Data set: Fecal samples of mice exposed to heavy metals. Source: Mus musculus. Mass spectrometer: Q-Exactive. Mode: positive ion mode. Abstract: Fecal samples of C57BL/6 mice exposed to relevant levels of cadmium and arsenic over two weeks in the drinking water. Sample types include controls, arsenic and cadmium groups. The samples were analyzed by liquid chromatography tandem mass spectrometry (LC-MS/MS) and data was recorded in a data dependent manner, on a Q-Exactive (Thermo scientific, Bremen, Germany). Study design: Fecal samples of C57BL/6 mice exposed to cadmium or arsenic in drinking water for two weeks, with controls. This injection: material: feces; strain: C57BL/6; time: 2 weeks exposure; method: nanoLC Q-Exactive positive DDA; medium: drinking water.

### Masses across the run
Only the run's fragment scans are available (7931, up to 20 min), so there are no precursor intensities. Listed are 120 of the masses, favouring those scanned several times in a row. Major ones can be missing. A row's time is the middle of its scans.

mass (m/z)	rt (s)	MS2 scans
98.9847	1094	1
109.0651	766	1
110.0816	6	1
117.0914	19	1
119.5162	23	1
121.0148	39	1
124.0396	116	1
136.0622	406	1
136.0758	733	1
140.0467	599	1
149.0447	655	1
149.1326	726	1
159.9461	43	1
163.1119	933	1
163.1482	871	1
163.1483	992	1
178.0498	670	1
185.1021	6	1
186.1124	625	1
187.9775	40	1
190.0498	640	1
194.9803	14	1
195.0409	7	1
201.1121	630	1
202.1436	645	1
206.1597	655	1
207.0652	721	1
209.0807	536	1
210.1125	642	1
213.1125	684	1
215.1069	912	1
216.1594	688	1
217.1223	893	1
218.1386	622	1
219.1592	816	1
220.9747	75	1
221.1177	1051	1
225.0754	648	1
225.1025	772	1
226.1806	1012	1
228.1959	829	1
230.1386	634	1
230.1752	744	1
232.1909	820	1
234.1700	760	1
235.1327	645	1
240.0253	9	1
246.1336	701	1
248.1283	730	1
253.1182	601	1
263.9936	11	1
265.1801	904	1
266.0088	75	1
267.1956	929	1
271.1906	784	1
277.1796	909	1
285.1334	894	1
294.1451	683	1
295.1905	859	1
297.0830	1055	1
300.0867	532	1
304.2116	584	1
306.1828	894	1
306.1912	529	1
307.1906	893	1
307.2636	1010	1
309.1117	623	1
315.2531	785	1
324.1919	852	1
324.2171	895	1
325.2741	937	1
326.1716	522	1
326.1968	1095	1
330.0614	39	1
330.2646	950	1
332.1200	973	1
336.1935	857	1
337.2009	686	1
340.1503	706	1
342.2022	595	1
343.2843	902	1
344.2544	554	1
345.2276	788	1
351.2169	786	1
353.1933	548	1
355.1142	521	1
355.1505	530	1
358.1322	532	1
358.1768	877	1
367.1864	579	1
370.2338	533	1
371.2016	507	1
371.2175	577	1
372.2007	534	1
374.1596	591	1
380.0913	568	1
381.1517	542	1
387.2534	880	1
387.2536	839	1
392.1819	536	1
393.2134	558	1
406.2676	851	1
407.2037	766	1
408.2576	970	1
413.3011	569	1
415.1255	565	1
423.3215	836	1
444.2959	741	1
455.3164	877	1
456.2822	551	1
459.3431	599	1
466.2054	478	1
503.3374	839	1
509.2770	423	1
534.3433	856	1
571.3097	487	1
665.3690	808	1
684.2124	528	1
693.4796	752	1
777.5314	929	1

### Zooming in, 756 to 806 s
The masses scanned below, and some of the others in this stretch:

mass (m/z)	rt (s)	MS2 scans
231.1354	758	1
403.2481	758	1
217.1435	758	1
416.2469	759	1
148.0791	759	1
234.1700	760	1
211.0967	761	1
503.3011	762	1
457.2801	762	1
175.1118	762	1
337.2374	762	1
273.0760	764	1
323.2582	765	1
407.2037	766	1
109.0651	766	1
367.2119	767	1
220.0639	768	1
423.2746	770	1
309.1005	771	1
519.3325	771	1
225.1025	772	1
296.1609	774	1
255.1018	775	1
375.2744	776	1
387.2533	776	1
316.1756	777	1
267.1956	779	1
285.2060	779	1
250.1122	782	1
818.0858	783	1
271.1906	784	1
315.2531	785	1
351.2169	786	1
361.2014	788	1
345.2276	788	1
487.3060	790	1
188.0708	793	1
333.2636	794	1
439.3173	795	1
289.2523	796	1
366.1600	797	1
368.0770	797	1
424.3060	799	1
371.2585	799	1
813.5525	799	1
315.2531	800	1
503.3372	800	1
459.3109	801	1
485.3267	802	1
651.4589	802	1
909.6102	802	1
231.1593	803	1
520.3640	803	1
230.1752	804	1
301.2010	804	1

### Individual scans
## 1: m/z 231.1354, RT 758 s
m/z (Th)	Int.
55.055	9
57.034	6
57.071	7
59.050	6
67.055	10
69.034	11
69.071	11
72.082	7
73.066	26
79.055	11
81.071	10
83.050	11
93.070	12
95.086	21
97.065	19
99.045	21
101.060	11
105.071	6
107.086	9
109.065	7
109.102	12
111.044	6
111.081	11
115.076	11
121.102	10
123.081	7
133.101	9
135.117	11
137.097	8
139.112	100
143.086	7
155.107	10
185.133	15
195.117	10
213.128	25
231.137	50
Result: Composition C13H20NaO2+; not identified further. Another ion of the same compound would help confirm this.
Peak formulas, by exact mass:
  55.055 C4H7+
  57.034 C3H5O+
  57.071 C4H9+
  59.050 C3H7O+
  67.055 C5H7+
  69.034 C4H5O+
  69.071 C5H9+
  73.066 C4H9O+
  79.055 C6H7+
  81.071 C6H9+
  83.050 C5H7O+
  93.070 C7H9+
  95.086 C7H11+
  97.065 C6H9O+
  99.045 C5H7O2+
  101.060 C5H9O2+
  105.071 C8H9+
  107.086 C8H11+
  109.065 C7H9O+
  109.102 C8H13+
  111.044 C6H7O2+
  111.081 C7H11O+
  115.076 C6H11O2+
  121.102 C9H13+
  123.081 C8H11O+
  133.101 C10H13+
  135.117 C10H15+
  137.097 C9H13O+
  139.112 C9H15O+
  143.086 C11H11+
  155.107 C9H15O2+
  231.137 C13H20NaO2+ (precursor)

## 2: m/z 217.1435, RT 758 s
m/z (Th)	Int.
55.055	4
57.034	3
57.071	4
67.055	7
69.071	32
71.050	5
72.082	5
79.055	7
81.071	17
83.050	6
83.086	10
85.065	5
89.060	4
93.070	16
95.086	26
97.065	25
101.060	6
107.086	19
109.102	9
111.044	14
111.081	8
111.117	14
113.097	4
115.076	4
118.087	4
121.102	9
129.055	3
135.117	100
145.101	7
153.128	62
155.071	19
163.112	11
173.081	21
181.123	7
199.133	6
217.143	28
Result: Composition C11H21O4+; not identified further.
Peak formulas, by exact mass:
  57.071 C4H9+
  67.055 C5H7+
  69.071 C5H9+
  71.050 C4H7O+
  79.055 C6H7+
  81.071 C6H9+
  83.050 C5H7O+
  83.086 C6H11+
  85.065 C5H9O+
  93.070 C7H9+
  95.086 C7H11+
  97.065 C6H9O+
  101.060 C5H9O2+
  107.086 C8H11+
  109.102 C8H13+
  111.044 C6H7O2+
  111.081 C7H11O+
  111.117 C8H15+
  113.097 C7H13O+
  115.076 C6H11O2+
  121.102 C9H13+
  135.117 C10H15+
  145.101 C11H13+
  153.128 C10H17O+
  155.071 C8H11O3+
  163.112 C11H15O+
  173.081 C8H13O4+
  181.123 C11H17O2+
  199.133 C11H19O3+
  217.143 C11H21O4+ (precursor)

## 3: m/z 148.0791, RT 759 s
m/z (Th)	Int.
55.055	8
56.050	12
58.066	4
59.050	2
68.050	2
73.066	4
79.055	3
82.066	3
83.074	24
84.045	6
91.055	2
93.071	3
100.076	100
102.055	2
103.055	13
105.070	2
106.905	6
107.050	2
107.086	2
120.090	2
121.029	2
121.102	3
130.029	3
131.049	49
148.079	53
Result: Likely formula C6H13NOS ([M+H]+, ion C6H14NOS+).
Peak formulas, by exact mass:
  55.055 C4H7+
  56.050 C3H6N+
  84.045 C4H6NO+
  100.076 C5H10NO+
  148.079 C6H14NOS+ (precursor)

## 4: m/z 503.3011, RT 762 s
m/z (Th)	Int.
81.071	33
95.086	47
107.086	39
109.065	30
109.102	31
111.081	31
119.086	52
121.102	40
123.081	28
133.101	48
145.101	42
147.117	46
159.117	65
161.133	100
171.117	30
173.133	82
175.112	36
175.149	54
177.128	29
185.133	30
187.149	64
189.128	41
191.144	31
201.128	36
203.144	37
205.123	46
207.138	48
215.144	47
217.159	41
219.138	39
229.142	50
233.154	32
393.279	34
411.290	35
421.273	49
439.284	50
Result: Composition C29H43O7+; not identified further.
Peak formulas, by exact mass:
  81.071 C6H9+
  95.086 C7H11+
  107.086 C8H11+
  109.065 C7H9O+
  109.102 C8H13+
  111.081 C7H11O+
  119.086 C9H11+
  121.102 C9H13+
  123.081 C8H11O+
  133.101 C10H13+
  145.101 C11H13+
  147.117 C11H15+
  159.117 C12H15+
  161.133 C12H17+
  171.117 C13H15+
  173.133 C13H17+
  175.112 C12H15O+
  175.149 C13H19+
  177.128 C12H17O+
  185.133 C14H17+
  187.149 C14H19+
  189.128 C13H17O+
  191.144 C13H19O+
  201.128 C14H17O+
  203.144 C14H19O+
  205.123 C13H17O2+
  207.138 C13H19O2+
  215.144 C15H19O+
  217.159 C15H21O+
  219.138 C14H19O2+
  233.154 C15H21O2+
  393.279 C27H37O2+
  411.290 C27H39O3+
  439.284 C28H39O4+

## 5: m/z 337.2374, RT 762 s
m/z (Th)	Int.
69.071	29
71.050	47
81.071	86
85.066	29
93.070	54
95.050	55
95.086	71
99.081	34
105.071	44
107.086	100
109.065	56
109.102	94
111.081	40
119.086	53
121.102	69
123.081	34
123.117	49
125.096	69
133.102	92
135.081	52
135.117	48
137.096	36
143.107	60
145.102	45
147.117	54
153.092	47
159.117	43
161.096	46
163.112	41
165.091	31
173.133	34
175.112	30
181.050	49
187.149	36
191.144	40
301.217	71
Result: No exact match. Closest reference: FA 18:3;O2 ([M+H-H2O]+ 293.2111), shifted by +44.0262 (+C2H4O). (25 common, 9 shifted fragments) Ion formula C20H33O4+. The formula is firmer than the structure.
Peak formulas, by exact mass:
  69.071 C5H9+
  71.050 C4H7O+
  81.071 C6H9+
  85.066 C5H9O+
  93.070 C7H9+
  95.050 C6H7O+
  95.086 C7H11+
  99.081 C6H11O+
  105.071 C8H9+
  107.086 C8H11+
  109.065 C7H9O+
  109.102 C8H13+
  111.081 C7H11O+
  119.086 C9H11+
  121.102 C9H13+
  123.081 C8H11O+
  123.117 C9H15+
  125.096 C8H13O+
  133.102 C10H13+
  135.081 C9H11O+
  135.117 C10H15+
  137.096 C9H13O+
  145.102 C11H13+
  147.117 C11H15+
  153.092 C9H13O2+
  159.117 C12H15+
  161.096 C11H13O+
  163.112 C11H15O+
  165.091 C10H13O2+
  175.112 C12H15O+
  191.144 C13H19O+

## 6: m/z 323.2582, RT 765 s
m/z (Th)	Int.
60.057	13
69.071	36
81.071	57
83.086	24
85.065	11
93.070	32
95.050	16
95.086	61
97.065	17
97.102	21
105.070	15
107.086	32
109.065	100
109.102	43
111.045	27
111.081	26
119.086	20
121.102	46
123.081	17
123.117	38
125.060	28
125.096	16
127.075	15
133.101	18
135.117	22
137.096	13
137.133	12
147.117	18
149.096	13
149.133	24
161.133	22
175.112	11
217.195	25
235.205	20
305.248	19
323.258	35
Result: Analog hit: FA 18:2 | [M+H]+ | delta +42.0106 | +C2H2O. 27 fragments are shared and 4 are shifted. Ion C20H35O3+, neutral C20H34O3. The scaffold is a hypothesis.
Peak formulas, by exact mass:
  69.071 C5H9+
  81.071 C6H9+
  83.086 C6H11+
  85.065 C5H9O+
  93.070 C7H9+
  95.050 C6H7O+
  95.086 C7H11+
  97.065 C6H9O+
  97.102 C7H13+
  105.070 C8H9+
  107.086 C8H11+
  109.065 C7H9O+
  109.102 C8H13+
  111.045 C6H7O2+
  111.081 C7H11O+
  119.086 C9H11+
  121.102 C9H13+
  123.081 C8H11O+
  123.117 C9H15+
  125.060 C7H9O2+
  125.096 C8H13O+
  127.075 C7H11O2+
  133.101 C10H13+
  135.117 C10H15+
  137.096 C9H13O+
  137.133 C10H17+
  147.117 C11H15+
  149.096 C10H13O+
  149.133 C11H17+
  161.133 C12H17+
  175.112 C12H15O+
  323.258 C20H35O3+ (precursor)

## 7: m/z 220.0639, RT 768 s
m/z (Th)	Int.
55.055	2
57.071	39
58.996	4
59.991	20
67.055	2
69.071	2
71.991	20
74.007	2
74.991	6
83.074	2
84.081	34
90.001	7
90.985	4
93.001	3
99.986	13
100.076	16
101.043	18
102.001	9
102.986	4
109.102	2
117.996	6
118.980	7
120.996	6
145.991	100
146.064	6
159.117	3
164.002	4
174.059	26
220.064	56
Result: Likely formula C8H13NO4S ([M+H]+, ion C8H14NO4S+).
Peak formulas, by exact mass:
  57.071 C4H9+
  58.996 C2H3S+
  59.991 CH2NS+
  71.991 C2H2NS+
  74.991 C2H3OS+
  84.081 C5H10N+
  90.001 C2H4NOS+
  90.985 C2H3O2S+
  99.986 C3H2NOS+
  100.076 C5H10NO+
  101.043 C5H9S+
  102.001 C3H4NOS+
  102.986 C3H3O2S+
  117.996 C3H4NO2S+
  118.980 C3H3O3S+
  120.996 C3H5O3S+
  145.991 C4H4NO3S+
  146.064 C6H12NOS+
  164.002 C4H6NO4S+
  174.059 C7H12NO2S+
  220.064 C8H14NO4S+ (precursor)

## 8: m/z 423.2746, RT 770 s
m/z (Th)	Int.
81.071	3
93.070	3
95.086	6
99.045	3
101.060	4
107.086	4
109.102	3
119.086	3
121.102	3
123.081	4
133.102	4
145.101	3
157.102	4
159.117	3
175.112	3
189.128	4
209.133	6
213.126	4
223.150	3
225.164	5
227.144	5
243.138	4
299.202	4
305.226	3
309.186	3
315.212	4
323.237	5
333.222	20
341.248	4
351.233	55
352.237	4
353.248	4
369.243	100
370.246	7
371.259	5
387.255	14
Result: Level 3: related to the [M+H]+ ion of 3alpha,6beta,7beta,12alpha-Tetrahydroxy-5beta-cholan-24-oic Acid, CC(CCC(=O)O)C1CCC2C3C(O)C(O)C4CC(O)CCC4(C)C3CC(O)C12C, with -H2 (-2.0157 Da). (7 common, 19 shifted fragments) Ion C24H39O6+, neutral C24H38O6. The scaffold is a hypothesis.
Peak formulas, by exact mass:
  107.086 C8H11+
  133.102 C10H13+
  145.101 C11H13+
  157.102 C12H13+
  159.117 C12H15+
  175.112 C12H15O+
  209.133 C16H17+
  223.150 C17H19+
  225.164 C17H21+
  227.144 C16H19O+
  305.226 C23H29+
  309.186 C21H25O2+
  323.237 C23H31O+
  333.222 C24H29O+
  341.248 C23H33O2+
  351.233 C24H31O2+
  369.243 C24H33O3+
  387.255 C24H35O4+

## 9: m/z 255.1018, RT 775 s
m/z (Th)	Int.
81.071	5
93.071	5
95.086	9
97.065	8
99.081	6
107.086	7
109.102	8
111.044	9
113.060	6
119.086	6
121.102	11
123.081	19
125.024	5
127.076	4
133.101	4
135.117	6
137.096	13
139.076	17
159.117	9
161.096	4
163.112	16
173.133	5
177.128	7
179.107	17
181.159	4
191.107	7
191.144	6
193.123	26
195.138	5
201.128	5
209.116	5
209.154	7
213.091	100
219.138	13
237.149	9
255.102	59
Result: Composition C16H15O3+; not identified further.
Peak formulas, by exact mass:
  81.071 C6H9+
  93.071 C7H9+
  97.065 C6H9O+
  107.086 C8H11+
  111.044 C6H7O2+
  113.060 C6H9O2+
  119.086 C9H11+
  123.081 C8H11O+
  125.024 C6H5O3+
  139.076 C8H11O2+
  213.091 C14H13O2+
  255.102 C16H15O3+ (precursor)

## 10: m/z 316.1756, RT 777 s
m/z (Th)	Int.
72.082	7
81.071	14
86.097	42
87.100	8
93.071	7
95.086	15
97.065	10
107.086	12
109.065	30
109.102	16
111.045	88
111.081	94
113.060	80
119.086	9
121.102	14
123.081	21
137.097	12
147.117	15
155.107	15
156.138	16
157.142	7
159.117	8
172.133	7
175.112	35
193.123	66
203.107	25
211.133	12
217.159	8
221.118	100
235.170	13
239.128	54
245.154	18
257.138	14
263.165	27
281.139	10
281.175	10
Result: Composition C15H26NO6+; not identified further.
Peak formulas, by exact mass:
  81.071 C6H9+
  93.071 C7H9+
  95.086 C7H11+
  97.065 C6H9O+
  107.086 C8H11+
  109.065 C7H9O+
  109.102 C8H13+
  111.045 C6H7O2+
  111.081 C7H11O+
  113.060 C6H9O2+
  119.086 C9H11+
  121.102 C9H13+
  123.081 C8H11O+
  137.097 C9H13O+
  147.117 C11H15+
  155.107 C9H15O2+
  156.138 C9H18NO+
  159.117 C12H15+
  172.133 C9H18NO2+
  175.112 C12H15O+
  193.123 C12H17O2+
  203.107 C13H15O2+
  211.133 C12H19O3+
  221.118 C13H17O3+
  239.128 C13H19O4+
  257.138 C13H21O5+
  281.139 C15H21O5+

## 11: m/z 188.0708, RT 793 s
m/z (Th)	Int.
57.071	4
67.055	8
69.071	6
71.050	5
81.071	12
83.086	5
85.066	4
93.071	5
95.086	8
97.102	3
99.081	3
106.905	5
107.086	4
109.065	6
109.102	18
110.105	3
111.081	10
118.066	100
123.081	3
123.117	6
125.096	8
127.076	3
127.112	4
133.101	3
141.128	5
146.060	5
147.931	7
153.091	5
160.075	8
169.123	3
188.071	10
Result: Composition C11H10NO2+; not identified further.
Peak formulas, by exact mass:
  67.055 C5H7+
  118.066 C8H8N+
  146.060 C9H8NO+
  188.071 C11H10NO2+ (precursor)

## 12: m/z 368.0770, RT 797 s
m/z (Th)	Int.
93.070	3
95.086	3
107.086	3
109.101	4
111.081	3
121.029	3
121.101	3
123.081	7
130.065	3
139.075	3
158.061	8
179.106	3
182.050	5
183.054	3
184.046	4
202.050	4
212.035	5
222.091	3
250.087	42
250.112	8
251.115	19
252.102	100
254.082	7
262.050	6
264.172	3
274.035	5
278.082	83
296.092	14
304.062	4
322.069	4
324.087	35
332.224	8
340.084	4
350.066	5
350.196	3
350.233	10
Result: Composition C19H14NO7+; not identified further.
Peak formulas, by exact mass:
  158.061 C10H8NO+
  202.050 C11H8NO3+
  250.087 C16H12NO2+
  252.102 C16H14NO2+
  254.082 C15H12NO3+
  274.035 C13H8NO6+
  278.082 C17H12NO3+
  296.092 C17H14NO4+
  324.087 C18H14NO5+
  350.066 C19H12NO6+

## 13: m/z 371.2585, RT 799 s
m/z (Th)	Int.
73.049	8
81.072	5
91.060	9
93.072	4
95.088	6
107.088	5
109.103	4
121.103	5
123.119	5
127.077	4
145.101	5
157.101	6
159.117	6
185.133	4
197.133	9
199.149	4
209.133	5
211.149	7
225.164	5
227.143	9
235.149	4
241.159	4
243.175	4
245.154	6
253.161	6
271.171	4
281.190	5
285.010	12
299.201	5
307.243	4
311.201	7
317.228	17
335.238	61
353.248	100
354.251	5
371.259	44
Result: Level 3: related to the [M+H-H2O]+ ion of 12-Ketolithocholic acid, CC(CCC(=O)O)C1CCC2C3CCC4CC(O)CCC4(C)C3CC(=O)C12C, with -H2 (-2.0157 Da). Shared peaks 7, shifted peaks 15. That gives C24H35O3+. The link is tentative.
Peak formulas, by exact mass:
  145.101 C11H13+
  157.101 C12H13+
  159.117 C12H15+
  185.133 C14H17+
  197.133 C15H17+
  199.149 C15H19+
  209.133 C16H17+
  211.149 C16H19+
  225.164 C17H21+
  227.143 C16H19O+
  241.159 C17H21O+
  243.175 C17H23O+
  245.154 C16H21O2+
  253.161 C18H21O+
  271.171 C18H23O2+
  307.243 C23H31+
  317.228 C24H29+
  335.238 C24H31O+
  353.248 C24H33O2+
  371.259 C24H35O3+ (precursor)

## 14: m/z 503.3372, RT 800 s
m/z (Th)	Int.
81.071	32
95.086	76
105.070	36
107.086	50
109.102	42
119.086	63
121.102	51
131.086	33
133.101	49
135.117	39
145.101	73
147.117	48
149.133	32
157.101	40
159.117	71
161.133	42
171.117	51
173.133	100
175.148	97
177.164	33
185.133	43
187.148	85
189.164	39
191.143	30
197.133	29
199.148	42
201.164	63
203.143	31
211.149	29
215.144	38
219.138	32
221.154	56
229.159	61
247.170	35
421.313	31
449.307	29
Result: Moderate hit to ilexgeninA, CC1CCC2(C(=O)O)CCC3(C)C(=CCC4C5(C)CCC(O)C(C)(C(=O)O)C5CCC43C)C2C1(C)O; C30H46O6 as [M+H]+. The formula is firmer than the structure. (Lipids and lipid-like molecules / Prenol lipids).
Peak formulas, by exact mass:
  81.071 C6H9+
  95.086 C7H11+
  105.070 C8H9+
  107.086 C8H11+
  109.102 C8H13+
  119.086 C9H11+
  121.102 C9H13+
  131.086 C10H11+
  133.101 C10H13+
  135.117 C10H15+
  145.101 C11H13+
  147.117 C11H15+
  149.133 C11H17+
  157.101 C12H13+
  159.117 C12H15+
  161.133 C12H17+
  171.117 C13H15+
  173.133 C13H17+
  175.148 C13H19+
  177.164 C13H21+
  185.133 C14H17+
  187.148 C14H19+
  189.164 C14H21+
  199.148 C15H19+
  201.164 C15H21+
  219.138 C14H19O2+
  221.154 C14H21O2+
  247.170 C16H23O2+
  421.313 C29H41O2+

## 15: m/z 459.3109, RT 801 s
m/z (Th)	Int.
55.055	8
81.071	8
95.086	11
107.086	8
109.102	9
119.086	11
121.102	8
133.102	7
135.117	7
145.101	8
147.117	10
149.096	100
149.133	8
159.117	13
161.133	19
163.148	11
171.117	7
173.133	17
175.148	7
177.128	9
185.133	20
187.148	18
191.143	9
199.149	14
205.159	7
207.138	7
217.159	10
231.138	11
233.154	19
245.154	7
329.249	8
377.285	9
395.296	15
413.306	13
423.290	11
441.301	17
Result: Composition C28H43O5+; not identified further.
Peak formulas, by exact mass:
  55.055 C4H7+
  81.071 C6H9+
  95.086 C7H11+
  107.086 C8H11+
  109.102 C8H13+
  119.086 C9H11+
  121.102 C9H13+
  133.102 C10H13+
  135.117 C10H15+
  145.101 C11H13+
  147.117 C11H15+
  149.096 C10H13O+
  149.133 C11H17+
  159.117 C12H15+
  161.133 C12H17+
  163.148 C12H19+
  171.117 C13H15+
  173.133 C13H17+
  175.148 C13H19+
  177.128 C12H17O+
  185.133 C14H17+
  187.148 C14H19+
  191.143 C13H19O+
  199.149 C15H19+
  205.159 C14H21O+
  207.138 C13H19O2+
  217.159 C15H21O+
  231.138 C15H19O2+
  233.154 C15H21O2+
  245.154 C16H21O2+
  329.249 C22H33O2+
  377.285 C27H37O+
  395.296 C27H39O2+
  413.306 C27H41O3+
  423.290 C28H39O3+
  441.301 C28H41O4+

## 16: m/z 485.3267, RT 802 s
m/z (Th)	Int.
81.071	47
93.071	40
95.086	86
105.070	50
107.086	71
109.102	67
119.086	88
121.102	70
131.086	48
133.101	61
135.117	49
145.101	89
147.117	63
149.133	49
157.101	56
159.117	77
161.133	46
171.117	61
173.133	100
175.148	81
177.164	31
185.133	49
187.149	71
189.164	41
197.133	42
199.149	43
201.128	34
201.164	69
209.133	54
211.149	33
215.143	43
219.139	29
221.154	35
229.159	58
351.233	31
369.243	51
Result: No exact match. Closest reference: Alisol F 24-acetate, CC(=O)OC(C1CC(C)C2=C3CC(O)C4C5(C)CCC(=O)C(C)(C)C5CCC4(C)C3(C)CC2O1)C(C)(C)O ([M+H-H2O]+ 513.3575), shifted by -28.0313 (-C2H4). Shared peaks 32, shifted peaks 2. Ion formula C30H45O5+. Treat the relationship as a lead only.
Peak formulas, by exact mass:
  81.071 C6H9+
  93.071 C7H9+
  95.086 C7H11+
  105.070 C8H9+
  107.086 C8H11+
  109.102 C8H13+
  119.086 C9H11+
  121.102 C9H13+
  131.086 C10H11+
  133.101 C10H13+
  135.117 C10H15+
  145.101 C11H13+
  147.117 C11H15+
  157.101 C12H13+
  159.117 C12H15+
  161.133 C12H17+
  171.117 C13H15+
  173.133 C13H17+
  175.148 C13H19+
  185.133 C14H17+
  187.149 C14H19+
  189.164 C14H21+
  197.133 C15H17+
  199.149 C15H19+
  201.164 C15H21+
  209.133 C16H17+
  211.149 C16H19+

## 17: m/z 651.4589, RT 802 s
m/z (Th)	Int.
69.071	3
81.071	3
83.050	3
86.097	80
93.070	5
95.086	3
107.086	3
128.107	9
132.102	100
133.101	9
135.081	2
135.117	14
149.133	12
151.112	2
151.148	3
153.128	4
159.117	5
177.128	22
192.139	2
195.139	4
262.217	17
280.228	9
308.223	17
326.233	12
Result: Composition C36H63N2O8+; not identified further. Class: Carboxylic acids and derivatives.
Peak formulas, by exact mass:
  86.097 C5H12N+
  93.070 C7H9+
  128.107 C7H14NO+
  132.102 C6H14NO2+
  133.101 C10H13+
  135.117 C10H15+
  149.133 C11H17+
  159.117 C12H15+
  177.128 C12H17O+
  195.139 C12H19O2+
  262.217 C17H28NO+
  280.228 C17H30NO2+
  308.223 C18H30NO3+
  326.233 C18H32NO4+

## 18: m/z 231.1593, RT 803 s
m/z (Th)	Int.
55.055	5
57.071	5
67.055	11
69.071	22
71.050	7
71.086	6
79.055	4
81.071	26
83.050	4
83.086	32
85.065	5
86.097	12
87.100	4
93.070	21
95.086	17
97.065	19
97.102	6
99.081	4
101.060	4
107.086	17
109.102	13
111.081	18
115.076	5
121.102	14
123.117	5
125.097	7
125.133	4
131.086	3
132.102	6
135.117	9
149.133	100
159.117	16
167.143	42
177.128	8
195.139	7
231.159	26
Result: [M+H]+ of Dodecanedioic acid (C12H22O4); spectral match. C(CCCCCCCCCC(=O)O)C(=O)O Shorthand FA 12:1;O2. Chain isomers are possible. Belongs to Lipids and lipid-like molecules / Fatty Acyls.
Peak formulas, by exact mass:
  55.055 C4H7+
  57.071 C4H9+
  67.055 C5H7+
  69.071 C5H9+
  71.050 C4H7O+
  71.086 C5H11+
  79.055 C6H7+
  81.071 C6H9+
  83.050 C5H7O+
  83.086 C6H11+
  85.065 C5H9O+
  93.070 C7H9+
  95.086 C7H11+
  97.065 C6H9O+
  97.102 C7H13+
  99.081 C6H11O+
  101.060 C5H9O2+
  107.086 C8H11+
  109.102 C8H13+
  111.081 C7H11O+
  115.076 C6H11O2+
  121.102 C9H13+
  123.117 C9H15+
  125.097 C8H13O+
  125.133 C9H17+
  131.086 C10H11+
  135.117 C10H15+
  149.133 C11H17+
  159.117 C12H15+
  167.143 C11H19O+
  177.128 C12H17O+
  195.139 C12H19O2+
  231.159 C12H23O4+ (precursor)

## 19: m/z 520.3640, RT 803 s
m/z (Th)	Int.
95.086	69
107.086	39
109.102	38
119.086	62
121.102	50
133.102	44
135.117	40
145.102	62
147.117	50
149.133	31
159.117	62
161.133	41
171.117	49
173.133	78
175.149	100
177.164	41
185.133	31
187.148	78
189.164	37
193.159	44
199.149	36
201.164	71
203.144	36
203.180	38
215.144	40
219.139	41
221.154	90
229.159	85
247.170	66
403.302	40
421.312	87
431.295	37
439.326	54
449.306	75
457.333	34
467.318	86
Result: Comes out with scan 14, and the two masses fit one molecule, C30H46O6, as [M+H]+ there and [M+NH4]+ here. The ion is then C30H50NO6+.
Peak formulas, by exact mass:
  95.086 C7H11+
  107.086 C8H11+
  109.102 C8H13+
  119.086 C9H11+
  121.102 C9H13+
  133.102 C10H13+
  135.117 C10H15+
  145.102 C11H13+
  147.117 C11H15+
  149.133 C11H17+
  159.117 C12H15+
  161.133 C12H17+
  171.117 C13H15+
  173.133 C13H17+
  175.149 C13H19+
  177.164 C13H21+
  185.133 C14H17+
  187.148 C14H19+
  189.164 C14H21+
  193.159 C13H21O+
  199.149 C15H19+
  201.164 C15H21+
  203.144 C14H19O+
  203.180 C15H23+
  215.144 C15H19O+
  219.139 C14H19O2+
  221.154 C14H21O2+
  229.159 C16H21O+
  247.170 C16H23O2+
  403.302 C29H39O+
  421.312 C29H41O2+
  431.295 C30H39O2+
  449.306 C30H41O3+
  457.333 C29H45O4+
  467.318 C30H43O4+

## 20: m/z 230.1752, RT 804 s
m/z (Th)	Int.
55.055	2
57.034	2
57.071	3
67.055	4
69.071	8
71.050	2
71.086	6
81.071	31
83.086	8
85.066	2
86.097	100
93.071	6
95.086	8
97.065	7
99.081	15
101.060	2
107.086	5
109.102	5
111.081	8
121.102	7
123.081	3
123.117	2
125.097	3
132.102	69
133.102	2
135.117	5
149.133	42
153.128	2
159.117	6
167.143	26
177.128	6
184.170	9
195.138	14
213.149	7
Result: Composition C12H24NO3+; not identified further. Class: Carboxylic acids and derivatives.
Peak formulas, by exact mass:
  67.055 C5H7+
  69.071 C5H9+
  71.086 C5H11+
  81.071 C6H9+
  83.086 C6H11+
  86.097 C5H12N+
  93.071 C7H9+
  95.086 C7H11+
  97.065 C6H9O+
  99.081 C6H11O+
  107.086 C8H11+
  109.102 C8H13+
  111.081 C7H11O+
  121.102 C9H13+
  132.102 C6H14NO2+
  135.117 C10H15+
  149.133 C11H17+
  159.117 C12H15+
  167.143 C11H19O+
  177.128 C12H17O+
  184.170 C11H22NO+
  195.138 C12H19O2+
  213.149 C12H21O3+

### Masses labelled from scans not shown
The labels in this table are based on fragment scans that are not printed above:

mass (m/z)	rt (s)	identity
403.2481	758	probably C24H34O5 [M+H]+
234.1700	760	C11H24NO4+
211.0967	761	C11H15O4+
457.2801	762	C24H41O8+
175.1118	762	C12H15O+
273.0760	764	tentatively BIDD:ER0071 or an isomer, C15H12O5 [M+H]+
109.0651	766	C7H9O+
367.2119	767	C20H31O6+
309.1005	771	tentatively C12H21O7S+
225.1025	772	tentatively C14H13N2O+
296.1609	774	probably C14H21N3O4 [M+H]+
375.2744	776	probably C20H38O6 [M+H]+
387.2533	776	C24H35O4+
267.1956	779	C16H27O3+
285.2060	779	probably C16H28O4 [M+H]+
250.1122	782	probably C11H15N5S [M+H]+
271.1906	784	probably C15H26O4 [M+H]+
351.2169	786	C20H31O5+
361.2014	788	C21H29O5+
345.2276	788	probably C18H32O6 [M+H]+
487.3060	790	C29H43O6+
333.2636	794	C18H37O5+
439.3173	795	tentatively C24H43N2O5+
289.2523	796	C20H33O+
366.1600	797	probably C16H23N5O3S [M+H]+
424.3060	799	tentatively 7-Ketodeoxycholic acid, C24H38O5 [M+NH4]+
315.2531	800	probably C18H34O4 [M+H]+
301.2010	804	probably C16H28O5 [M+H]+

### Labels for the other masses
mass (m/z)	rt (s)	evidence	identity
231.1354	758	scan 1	probably C13H20NaO2+
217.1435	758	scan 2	C11H21O4+
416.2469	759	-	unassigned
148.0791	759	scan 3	probably C6H13NOS [M+H]+
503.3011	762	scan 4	C29H43O7+
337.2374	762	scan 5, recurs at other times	C20H33O4+ (perhaps background, or a peak's tail)
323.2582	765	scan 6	probably C20H34O3 [M+H]+
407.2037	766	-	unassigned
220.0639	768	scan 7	probably C8H13NO4S [M+H]+
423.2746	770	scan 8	probably C24H38O6 [M+H]+
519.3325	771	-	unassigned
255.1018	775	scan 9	C16H15O3+
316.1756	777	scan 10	C15H26NO6+
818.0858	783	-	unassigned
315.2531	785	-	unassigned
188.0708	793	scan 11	C11H10NO2+
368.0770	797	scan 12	C19H14NO7+
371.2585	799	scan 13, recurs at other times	C24H35O3+ (perhaps background, or a peak's tail)
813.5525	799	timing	probably [2M+H]+ of the molecule that gives 424.3060 (tentatively 7-Ketodeoxycholic acid)
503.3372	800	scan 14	tentatively ilexgeninA or an isomer, C30H46O6 [M+H]+
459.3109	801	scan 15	C28H43O5+
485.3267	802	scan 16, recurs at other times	C30H45O5+ (perhaps background, or a peak's tail)
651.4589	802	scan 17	C36H63N2O8+
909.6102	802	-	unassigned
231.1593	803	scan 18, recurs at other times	putatively Dodecanedioic acid or an isomer, C12H22O4 [M+H]+ (perhaps background, or a peak's tail)
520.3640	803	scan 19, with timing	probably [M+NH4]+ of the molecule that gives 503.3372 (tentatively ilexgeninA or an isomer)
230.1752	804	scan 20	C12H24NO3+

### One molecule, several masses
- At 799 s, 2 masses probably come from one molecule, tentatively 7-Ketodeoxycholic acid (C24H38O5): 424.3060 [M+NH4]+ and 813.5525 [2M+H]+.
- At 800 s, 2 masses probably come from one molecule, tentatively ilexgeninA or an isomer (C30H46O6): 503.3372 [M+H]+ and 520.3640 [M+NH4]+.